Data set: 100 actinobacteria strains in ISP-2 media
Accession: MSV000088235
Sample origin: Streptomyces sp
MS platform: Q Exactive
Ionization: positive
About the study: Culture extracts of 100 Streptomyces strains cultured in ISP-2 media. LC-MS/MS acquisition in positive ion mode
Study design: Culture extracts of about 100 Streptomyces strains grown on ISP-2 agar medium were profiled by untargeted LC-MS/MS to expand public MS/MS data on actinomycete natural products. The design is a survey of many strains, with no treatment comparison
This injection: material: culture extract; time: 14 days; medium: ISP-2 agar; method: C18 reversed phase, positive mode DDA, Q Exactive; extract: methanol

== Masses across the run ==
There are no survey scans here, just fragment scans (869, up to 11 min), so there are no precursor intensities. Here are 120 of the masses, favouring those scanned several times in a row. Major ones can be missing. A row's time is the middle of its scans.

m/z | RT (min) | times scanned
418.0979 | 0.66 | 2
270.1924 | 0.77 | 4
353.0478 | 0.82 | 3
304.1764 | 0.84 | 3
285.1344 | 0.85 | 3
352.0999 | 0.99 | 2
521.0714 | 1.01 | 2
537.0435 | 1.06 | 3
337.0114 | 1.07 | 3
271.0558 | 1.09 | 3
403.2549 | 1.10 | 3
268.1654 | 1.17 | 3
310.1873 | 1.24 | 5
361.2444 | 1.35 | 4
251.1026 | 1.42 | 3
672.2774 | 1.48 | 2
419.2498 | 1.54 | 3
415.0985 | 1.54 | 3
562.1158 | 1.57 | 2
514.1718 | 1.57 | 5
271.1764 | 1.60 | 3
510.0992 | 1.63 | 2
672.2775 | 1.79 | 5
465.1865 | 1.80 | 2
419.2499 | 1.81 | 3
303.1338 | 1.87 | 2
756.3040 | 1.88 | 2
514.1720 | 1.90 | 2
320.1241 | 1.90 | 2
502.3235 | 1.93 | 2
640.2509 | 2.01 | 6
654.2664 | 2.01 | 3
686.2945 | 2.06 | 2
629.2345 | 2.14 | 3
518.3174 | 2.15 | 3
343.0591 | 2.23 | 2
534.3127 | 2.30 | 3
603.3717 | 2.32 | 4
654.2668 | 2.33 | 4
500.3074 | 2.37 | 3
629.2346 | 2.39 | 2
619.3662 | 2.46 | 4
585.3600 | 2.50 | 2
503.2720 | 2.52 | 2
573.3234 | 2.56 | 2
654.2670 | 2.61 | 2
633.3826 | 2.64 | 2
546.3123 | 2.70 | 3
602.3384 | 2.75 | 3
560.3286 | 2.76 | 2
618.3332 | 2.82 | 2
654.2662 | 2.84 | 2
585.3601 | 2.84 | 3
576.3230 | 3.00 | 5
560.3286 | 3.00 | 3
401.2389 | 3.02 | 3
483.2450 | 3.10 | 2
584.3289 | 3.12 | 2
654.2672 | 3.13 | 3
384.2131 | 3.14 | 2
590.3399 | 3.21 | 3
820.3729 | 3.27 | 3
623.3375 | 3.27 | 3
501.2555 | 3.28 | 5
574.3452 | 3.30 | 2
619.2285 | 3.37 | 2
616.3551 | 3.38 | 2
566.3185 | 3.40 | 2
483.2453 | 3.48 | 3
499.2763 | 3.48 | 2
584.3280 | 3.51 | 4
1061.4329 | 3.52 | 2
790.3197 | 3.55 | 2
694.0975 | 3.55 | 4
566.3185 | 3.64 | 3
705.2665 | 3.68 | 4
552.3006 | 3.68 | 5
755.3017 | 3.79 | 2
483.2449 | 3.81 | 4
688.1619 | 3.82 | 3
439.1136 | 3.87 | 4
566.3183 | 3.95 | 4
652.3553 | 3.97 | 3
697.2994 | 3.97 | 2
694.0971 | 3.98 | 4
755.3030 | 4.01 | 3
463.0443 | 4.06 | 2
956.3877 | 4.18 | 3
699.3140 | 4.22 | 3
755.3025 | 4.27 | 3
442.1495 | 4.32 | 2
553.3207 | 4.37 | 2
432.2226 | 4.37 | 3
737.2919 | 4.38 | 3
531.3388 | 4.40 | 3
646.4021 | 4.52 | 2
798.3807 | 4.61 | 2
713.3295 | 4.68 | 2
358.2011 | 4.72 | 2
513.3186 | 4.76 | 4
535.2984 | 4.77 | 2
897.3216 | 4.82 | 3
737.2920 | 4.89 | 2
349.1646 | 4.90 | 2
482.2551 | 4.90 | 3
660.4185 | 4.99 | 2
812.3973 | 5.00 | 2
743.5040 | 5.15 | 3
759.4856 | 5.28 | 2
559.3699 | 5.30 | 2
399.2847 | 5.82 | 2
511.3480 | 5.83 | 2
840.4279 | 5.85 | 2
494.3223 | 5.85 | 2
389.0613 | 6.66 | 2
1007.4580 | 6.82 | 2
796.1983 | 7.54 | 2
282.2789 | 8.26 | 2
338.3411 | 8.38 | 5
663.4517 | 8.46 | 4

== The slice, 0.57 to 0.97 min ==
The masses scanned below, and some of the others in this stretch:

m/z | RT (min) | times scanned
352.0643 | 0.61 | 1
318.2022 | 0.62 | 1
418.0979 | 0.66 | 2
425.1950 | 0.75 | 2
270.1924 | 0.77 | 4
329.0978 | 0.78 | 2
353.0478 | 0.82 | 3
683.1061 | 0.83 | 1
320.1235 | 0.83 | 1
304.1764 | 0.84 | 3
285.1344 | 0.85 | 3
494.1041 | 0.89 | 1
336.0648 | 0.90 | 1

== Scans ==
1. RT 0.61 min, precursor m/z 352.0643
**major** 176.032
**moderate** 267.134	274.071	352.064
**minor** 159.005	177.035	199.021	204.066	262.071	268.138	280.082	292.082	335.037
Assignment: Best ion formula, uncertain: C13H15NNaO9+. Confidence 0.51.
Fragment ions:
159.005 C7H4NaO3+
176.032 C7H7NNaO3+
199.021 C6H8NaO6+
204.066 C11H10NO3+
352.064 C13H15NNaO9+ precursor

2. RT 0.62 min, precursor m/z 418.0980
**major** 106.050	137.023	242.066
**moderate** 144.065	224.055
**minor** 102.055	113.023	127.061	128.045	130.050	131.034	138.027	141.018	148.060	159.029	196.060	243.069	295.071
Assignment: C16H20NO12+; most likely C16H19NO12 as [M+H]+. No structure assigned. Confidence 0.99.
Fragment ions:
106.050 C3H8NO3+
113.023 C5H5O3+
131.034 C5H7O4+
137.023 C7H5O3+
144.065 C6H10NO3+
159.029 C6H7O5+
196.060 C9H10NO4+
224.055 C10H10NO5+
242.066 C10H12NO6+

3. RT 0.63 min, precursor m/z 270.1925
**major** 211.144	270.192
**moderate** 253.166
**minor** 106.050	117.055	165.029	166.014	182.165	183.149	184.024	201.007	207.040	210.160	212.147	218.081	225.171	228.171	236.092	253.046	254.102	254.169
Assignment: C12H24N5O2+; most likely C12H23N5O2 as [M+H]+. No structure assigned. A better scan would help confirm this. Confidence 0.92.
Candidates for C12H23N5O2 [M+H]+, with the chance of each:
39% cyclo(L-Leu-Arg), CC(C)CC1NC(=O)C(CCCNC(=N)N)NC1=O
3% CCC(C)C1NC(=O)C(CCCNC(=N)N)NC1=O (in silico)
58% something else
Fragment ions:
182.165 C10H20N3+ (C2H4N2O2 lost)
183.149 C10H19N2O+ (C2H5N3O lost)
211.144 C11H19N2O2+ (CH5N3 lost)
253.166 C12H21N4O2+ (NH3 lost)
270.192 C12H24N5O2+ precursor

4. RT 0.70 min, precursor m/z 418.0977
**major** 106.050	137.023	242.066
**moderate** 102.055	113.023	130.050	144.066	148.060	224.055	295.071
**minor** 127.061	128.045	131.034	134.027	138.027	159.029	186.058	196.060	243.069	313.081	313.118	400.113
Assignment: C16H20NO12+; most likely C16H19NO12 as [M+H]+. No structure assigned. Confidence 0.99.
Fragment ions:
102.055 C4H8NO2+
106.050 C3H8NO3+
113.023 C5H5O3+
130.050 C5H8NO3+
131.034 C5H7O4+
137.023 C7H5O3+
144.066 C6H10NO3+
148.060 C5H10NO4+
159.029 C6H7O5+
196.060 C9H10NO4+
224.055 C10H10NO5+
242.066 C10H12NO6+

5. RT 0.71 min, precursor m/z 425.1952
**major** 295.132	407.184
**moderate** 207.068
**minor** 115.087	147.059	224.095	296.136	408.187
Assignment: Best ion formula, uncertain: C25H29O6+. Confidence 0.51.
Fragment ions:
295.132 C19H19O3+
407.184 C25H27O5+ (H2O lost)

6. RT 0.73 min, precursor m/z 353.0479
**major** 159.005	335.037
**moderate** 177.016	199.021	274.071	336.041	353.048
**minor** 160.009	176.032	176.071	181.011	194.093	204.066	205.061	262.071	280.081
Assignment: [M+Na]+ of C13H14O10; a weak lead is O=C(O)c1ccc(OC2OC(C(=O)O)C(O)C(O)C2O)cc1O or something close to it. Confidence 0.50. Class: Organooxygen compounds.
Candidates for C13H14O10 [M+Na]+, with the chance of each:
33% O=C(O)c1ccc(OC2OC(C(=O)O)C(O)C(O)C2O)cc1O
11% O=C(O)c1cccc(OC2OC(C(=O)O)C(O)C(O)C2O)c1O
5% O=C(O)c1ccc(O)cc1OC1OC(C(=O)O)C(O)C(O)C1O
4% O=C(O)c1cc(OC2OC(C(=O)O)C(O)C(O)C2O)ccc1O
47% something else
Fragment ions:
159.005 C7H4NaO3+
177.016 C7H6NaO4+
181.011 C6H6NaO5+
199.021 C6H8NaO6+
335.037 C13H12NaO9+ (H2O lost)
353.048 C13H14NaO10+ precursor

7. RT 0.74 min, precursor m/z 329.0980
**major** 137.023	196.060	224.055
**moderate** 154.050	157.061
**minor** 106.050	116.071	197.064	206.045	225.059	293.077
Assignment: C13H17N2O8+; most likely C13H16N2O8 as [M+H]+. No structure assigned. Confidence 1.00. Class: Carboxylic acids and derivatives.
Candidates for C13H16N2O8 [M+H]+, with the chance of each:
9% O=C(NC(CO)C(=O)NC(CO)C(=O)O)c1cccc(O)c1O (in silico)
3% NC(CO)C(=O)OCC(NC(=O)c1cccc(O)c1O)C(=O)O
88% something else
Fragment ions:
106.050 C3H8NO3+
116.071 C5H10NO2+
137.023 C7H5O3+
154.050 C7H8NO3+
157.061 C6H9N2O3+
196.060 C9H10NO4+
206.045 C10H8NO4+
224.055 C10H10NO5+
293.077 C13H13N2O6+ (2 H2O lost)

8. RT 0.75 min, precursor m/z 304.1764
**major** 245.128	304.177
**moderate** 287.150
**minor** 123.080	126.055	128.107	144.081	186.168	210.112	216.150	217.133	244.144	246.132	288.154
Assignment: [M+H]+ of C15H21N5O2; a weak lead is N=C(N)NCCCC1NC(=O)C(Cc2ccccc2)NC1=O or something close to it. Confidence 0.64. Class: Carboxylic acids and derivatives.
Fragment ions:
126.055 C6H8NO2+
217.133 C13H17N2O+ (C2H5N3O lost)
244.144 C14H18N3O+ (CH4N2O lost)
245.128 C14H17N2O2+ (CH5N3 lost)
287.150 C15H19N4O2+ (NH3 lost)
304.177 C15H22N5O2+ precursor

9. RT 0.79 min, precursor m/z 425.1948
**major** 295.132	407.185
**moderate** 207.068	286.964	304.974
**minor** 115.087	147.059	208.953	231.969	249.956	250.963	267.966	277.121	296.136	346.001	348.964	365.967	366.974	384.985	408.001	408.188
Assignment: Best ion formula, uncertain: C25H29O6+. Confidence 0.51.
Fragment ions:
295.132 C19H19O3+
407.185 C25H27O5+ (H2O lost)

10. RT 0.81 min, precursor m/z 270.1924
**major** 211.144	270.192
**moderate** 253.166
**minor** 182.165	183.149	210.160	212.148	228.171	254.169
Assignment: C12H24N5O2+; most likely C12H23N5O2 as [M+H]+. No structure assigned. Confidence 0.99. Class: Carboxylic acids and derivatives.
Candidates for C12H23N5O2 [M+H]+, with the chance of each:
43% cyclo(L-Leu-Arg), CC(C)CC1NC(=O)C(CCCNC(=N)N)NC1=O
4% CCC(C)C1NC(=O)C(CCCNC(=N)N)NC1=O (in silico)
53% something else
Fragment ions:
183.149 C10H19N2O+ (C2H5N3O lost)
210.160 C11H20N3O+ (CH4N2O lost)
211.144 C11H19N2O2+ (CH5N3 lost)
253.166 C12H21N4O2+ (NH3 lost)
270.192 C12H24N5O2+ precursor

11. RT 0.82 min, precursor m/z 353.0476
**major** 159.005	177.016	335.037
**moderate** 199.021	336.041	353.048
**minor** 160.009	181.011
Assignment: [M+Na]+ of C13H14O10; a weak lead is O=C(O)c1ccc(OC2OC(C(=O)O)C(O)C(O)C2O)cc1O or something close to it. Confidence 0.51.
Candidates for C13H14O10 [M+Na]+, with the chance of each:
33% O=C(O)c1ccc(OC2OC(C(=O)O)C(O)C(O)C2O)cc1O
11% O=C(O)c1cccc(OC2OC(C(=O)O)C(O)C(O)C2O)c1O
5% O=C(O)c1ccc(O)cc1OC1OC(C(=O)O)C(O)C(O)C1O
4% O=C(O)c1cc(OC2OC(C(=O)O)C(O)C(O)C2O)ccc1O
47% something else
Fragment ions:
159.005 C7H4NaO3+
177.016 C7H6NaO4+
181.011 C6H6NaO5+
199.021 C6H8NaO6+
335.037 C13H12NaO9+ (H2O lost)
353.048 C13H14NaO10+ precursor

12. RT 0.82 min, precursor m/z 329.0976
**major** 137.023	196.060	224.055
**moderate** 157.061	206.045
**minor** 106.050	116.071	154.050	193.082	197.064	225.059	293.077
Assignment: C13H17N2O8+; most likely C13H16N2O8 as [M+H]+. No structure assigned. Confidence 1.00.
Candidates for C13H16N2O8 [M+H]+, with the chance of each:
9% O=C(NC(CO)C(=O)NC(CO)C(=O)O)c1cccc(O)c1O (in silico)
3% NC(CO)C(=O)OCC(NC(=O)c1cccc(O)c1O)C(=O)O
88% something else
Fragment ions:
137.023 C7H5O3+
154.050 C7H8NO3+
157.061 C6H9N2O3+
196.060 C9H10NO4+
206.045 C10H8NO4+
224.055 C10H10NO5+
293.077 C13H13N2O6+ (2 H2O lost)

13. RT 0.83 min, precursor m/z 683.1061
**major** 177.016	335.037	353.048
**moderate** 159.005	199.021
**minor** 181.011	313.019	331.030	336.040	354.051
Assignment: Comes out with scan 6, and the two masses fit one molecule, C13H14O10, as [M+Na]+ there and [2M+Na]+ here. The ion is then C26H28NaO20+.
Fragment ions:
159.005 C7H4NaO3+
177.016 C7H6NaO4+
199.021 C6H8NaO6+
335.037 C13H12NaO9+
353.048 C13H14NaO10+

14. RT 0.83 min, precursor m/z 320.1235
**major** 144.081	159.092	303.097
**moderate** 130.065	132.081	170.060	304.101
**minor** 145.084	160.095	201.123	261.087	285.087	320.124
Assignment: [M+H]+ of C15H17N3O5; probably Tryptophyl-Aspartate, NC(Cc1c[nH]c2ccccc12)C(=O)NC(CC(=O)O)C(=O)O or a near isomer. Confidence 0.70.
Fragment ions:
130.065 C9H8N+
132.081 C9H10N+
144.081 C10H10N+
159.092 C10H11N2+
170.060 C11H8NO+
261.087 C13H13N2O4+ (C2H5NO lost)
285.087 C15H13N2O4+ (H2O + NH3 lost)
303.097 C15H15N2O5+ (NH3 lost)
320.124 C15H18N3O5+ precursor

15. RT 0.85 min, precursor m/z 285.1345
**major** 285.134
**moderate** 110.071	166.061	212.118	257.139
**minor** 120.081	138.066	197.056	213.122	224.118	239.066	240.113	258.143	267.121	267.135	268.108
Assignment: [M+H]+ of C15H16N4O2; a weak lead is CYCLO(-HIS-PHE), O=C1NC(Cc2cnc[nH]2)C(=O)NC1Cc1ccccc1 or something close to it. Confidence 0.64.
Fragment ions:
110.071 C5H8N3+
120.081 C8H10N+
138.066 C6H8N3O+
166.061 C7H8N3O2+
212.118 C13H14N3+ (C2H3NO2 lost)
224.118 C14H14N3+ (CH3NO2 lost)
240.113 C14H14N3O+ (CH3NO lost)
257.139 C14H17N4O+ (CO lost)
268.108 C15H14N3O2+ (NH3 lost)
285.134 C15H17N4O2+ precursor

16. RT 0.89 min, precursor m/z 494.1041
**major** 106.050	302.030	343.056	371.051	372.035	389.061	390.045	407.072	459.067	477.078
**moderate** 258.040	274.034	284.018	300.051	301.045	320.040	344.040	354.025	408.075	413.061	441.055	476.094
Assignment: Mass differences fit NH3 to 477.078, H2O to 476.094, H2O + NH3 to 459.067. Tentative formulas, best first: C20H20N3O12+ 0.85. If right, neutral C20H19N3O12, [M+H]+. Under C20H20N3O12+: fragment formulas: 477.078 C20H17N2O12+, 476.094 C20H18N3O11+, 459.067 C20H15N2O11+, 441.055 C20H13N2O10+, 413.061 C19H13N2O9+, 407.072 C17H15N2O10+, 390.045 C17H12NO10+, 389.061 C17H13N2O9+, 372.035 C17H10NO9+, 371.051 C17H11N2O8+, 344.040 C16H10NO8+, 343.056 C16H11N2O7+, 320.040 C14H10NO8+, 302.030 C14H8NO7+, 301.045 C14H9N2O6+, 300.051 C15H10NO6+, 274.034 C13H8NO6+, 258.040 C13H8NO5+, 106.050 C3H8NO3+.

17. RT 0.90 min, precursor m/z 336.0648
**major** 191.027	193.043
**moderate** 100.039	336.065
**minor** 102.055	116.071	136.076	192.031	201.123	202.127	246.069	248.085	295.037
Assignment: Best ion formula, uncertain: C14H14N3O5S+. Confidence 0.69.
Candidates for C14H13N3O5S [M+H]+, with the chance of each:
14% CCOc1ccc2nc(N=NC(C(C)=O)C(=O)C(=O)O)sc2c1 (in silico)
86% something else
Fragment ions:
100.039 C4H6NO2+
102.055 C4H8NO2+
191.027 C9H7N2OS+
193.043 C9H9N2OS+
336.065 C14H14N3O5S+ precursor

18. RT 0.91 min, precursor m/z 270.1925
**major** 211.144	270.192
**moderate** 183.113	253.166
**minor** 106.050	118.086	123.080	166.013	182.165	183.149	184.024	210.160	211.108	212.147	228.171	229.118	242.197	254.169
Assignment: C12H24N5O2+; most likely C12H23N5O2 as [M+H]+. No structure assigned. Confidence 0.91. Class: Carboxylic acids and derivatives.
Candidates for C12H23N5O2 [M+H]+, with the chance of each:
50% cyclo(L-Leu-Arg), CC(C)CC1NC(=O)C(CCCNC(=N)N)NC1=O
6% CCC(C)C1NC(=O)C(CCCNC(=N)N)NC1=O (in silico)
44% something else
Fragment ions:
118.086 C5H12NO2+
183.113 C9H15N2O2+ (C3H9N3 lost)
183.149 C10H19N2O+ (C2H5N3O lost)
210.160 C11H20N3O+ (CH4N2O lost)
211.144 C11H19N2O2+ (CH5N3 lost)
253.166 C12H21N4O2+ (NH3 lost)
270.192 C12H24N5O2+ precursor

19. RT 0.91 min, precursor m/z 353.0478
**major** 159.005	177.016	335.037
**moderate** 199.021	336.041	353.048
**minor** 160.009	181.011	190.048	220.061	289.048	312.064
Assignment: [M+Na]+ of C13H14O10; a weak lead is O=C(O)c1ccc(OC2OC(C(=O)O)C(O)C(O)C2O)cc1O or something close to it. Confidence 0.51.
Candidates for C13H14O10 [M+Na]+, with the chance of each:
33% O=C(O)c1ccc(OC2OC(C(=O)O)C(O)C(O)C2O)cc1O
11% O=C(O)c1cccc(OC2OC(C(=O)O)C(O)C(O)C2O)c1O
5% O=C(O)c1ccc(O)cc1OC1OC(C(=O)O)C(O)C(O)C1O
4% O=C(O)c1cc(OC2OC(C(=O)O)C(O)C(O)C2O)ccc1O
47% something else
Fragment ions:
159.005 C7H4NaO3+
177.016 C7H6NaO4+
181.011 C6H6NaO5+
199.021 C6H8NaO6+
335.037 C13H12NaO9+ (H2O lost)
353.048 C13H14NaO10+ precursor

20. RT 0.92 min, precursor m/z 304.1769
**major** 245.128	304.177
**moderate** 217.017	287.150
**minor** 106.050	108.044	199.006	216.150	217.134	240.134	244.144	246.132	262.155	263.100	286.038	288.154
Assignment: C15H22N5O2+; most likely C15H21N5O2 as [M+H]+. No structure assigned. Confidence 0.96. Class: Carboxylic acids and derivatives.
Candidates for C15H21N5O2 [M+H]+, with the chance of each:
45% N=C(N)NCCCC1NC(=O)C(Cc2ccccc2)NC1=O
55% something else
Fragment ions:
217.134 C13H17N2O+ (C2H5N3O lost)
244.144 C14H18N3O+ (CH4N2O lost)
245.128 C14H17N2O2+ (CH5N3 lost)
287.150 C15H19N4O2+ (NH3 lost)
304.177 C15H22N5O2+ precursor

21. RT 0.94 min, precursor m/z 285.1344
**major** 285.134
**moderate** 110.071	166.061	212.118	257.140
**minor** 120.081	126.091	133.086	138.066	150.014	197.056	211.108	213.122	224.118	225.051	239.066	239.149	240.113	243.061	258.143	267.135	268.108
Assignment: [M+H]+ of C15H16N4O2; a weak lead is CYCLO(-HIS-PHE), O=C1NC(Cc2cnc[nH]2)C(=O)NC1Cc1ccccc1 or something close to it. Confidence 0.62.
Fragment ions:
110.071 C5H8N3+
120.081 C8H10N+
126.091 C7H12NO+
138.066 C6H8N3O+
166.061 C7H8N3O2+
212.118 C13H14N3+ (C2H3NO2 lost)
224.118 C14H14N3+ (CH3NO2 lost)
240.113 C14H14N3O+ (CH3NO lost)
257.140 C14H17N4O+ (CO lost)
268.108 C15H14N3O2+ (NH3 lost)
285.134 C15H17N4O2+ precursor

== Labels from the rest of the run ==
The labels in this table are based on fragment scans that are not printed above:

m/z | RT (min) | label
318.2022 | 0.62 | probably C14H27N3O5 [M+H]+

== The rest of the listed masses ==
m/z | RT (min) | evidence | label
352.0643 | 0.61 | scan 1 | tentatively C13H15NNaO9+
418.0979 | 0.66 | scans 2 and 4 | probably C16H19NO12 [M+H]+
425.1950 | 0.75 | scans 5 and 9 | tentatively C25H29O6+
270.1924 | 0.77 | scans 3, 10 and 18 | probably C12H23N5O2 [M+H]+
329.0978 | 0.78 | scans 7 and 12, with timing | probably C13H16N2O8 [M+H]+, though it may just be [M+2Na-H]+ of the molecule that gives 285.1344 (tentatively CYCLO(-HIS-PHE) or an isomer)
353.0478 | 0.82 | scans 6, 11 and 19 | tentatively O=C(O)c1ccc(OC2OC(C(=O)O)C(O)C(O)C2O)cc1O or an isomer, C13H14O10 [M+Na]+
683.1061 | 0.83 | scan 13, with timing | probably [2M+Na]+ of the molecule that gives 353.0478 (tentatively O=C(O)c1ccc(OC2OC(C(=O)O)C(O)C(O)C2O)cc1O or an isomer)
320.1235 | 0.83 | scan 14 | likely Tryptophyl-Aspartate or an isomer, C15H17N3O5 [M+H]+
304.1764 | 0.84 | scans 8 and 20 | tentatively N=C(N)NCCCC1NC(=O)C(Cc2ccccc2)NC1=O or an isomer, C15H21N5O2 [M+H]+
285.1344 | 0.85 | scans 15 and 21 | tentatively CYCLO(-HIS-PHE) or an isomer, C15H16N4O2 [M+H]+
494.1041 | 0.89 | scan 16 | unlabelled
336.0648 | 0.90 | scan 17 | tentatively C14H14N3O5S+

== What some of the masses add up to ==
- At 0.82 min, 2 masses probably come from one molecule, tentatively O=C(O)c1ccc(OC2OC(C(=O)O)C(O)C(O)C2O)cc1O or an isomer (C13H14O10): 353.0478 [M+Na]+ and 683.1061 [2M+Na]+.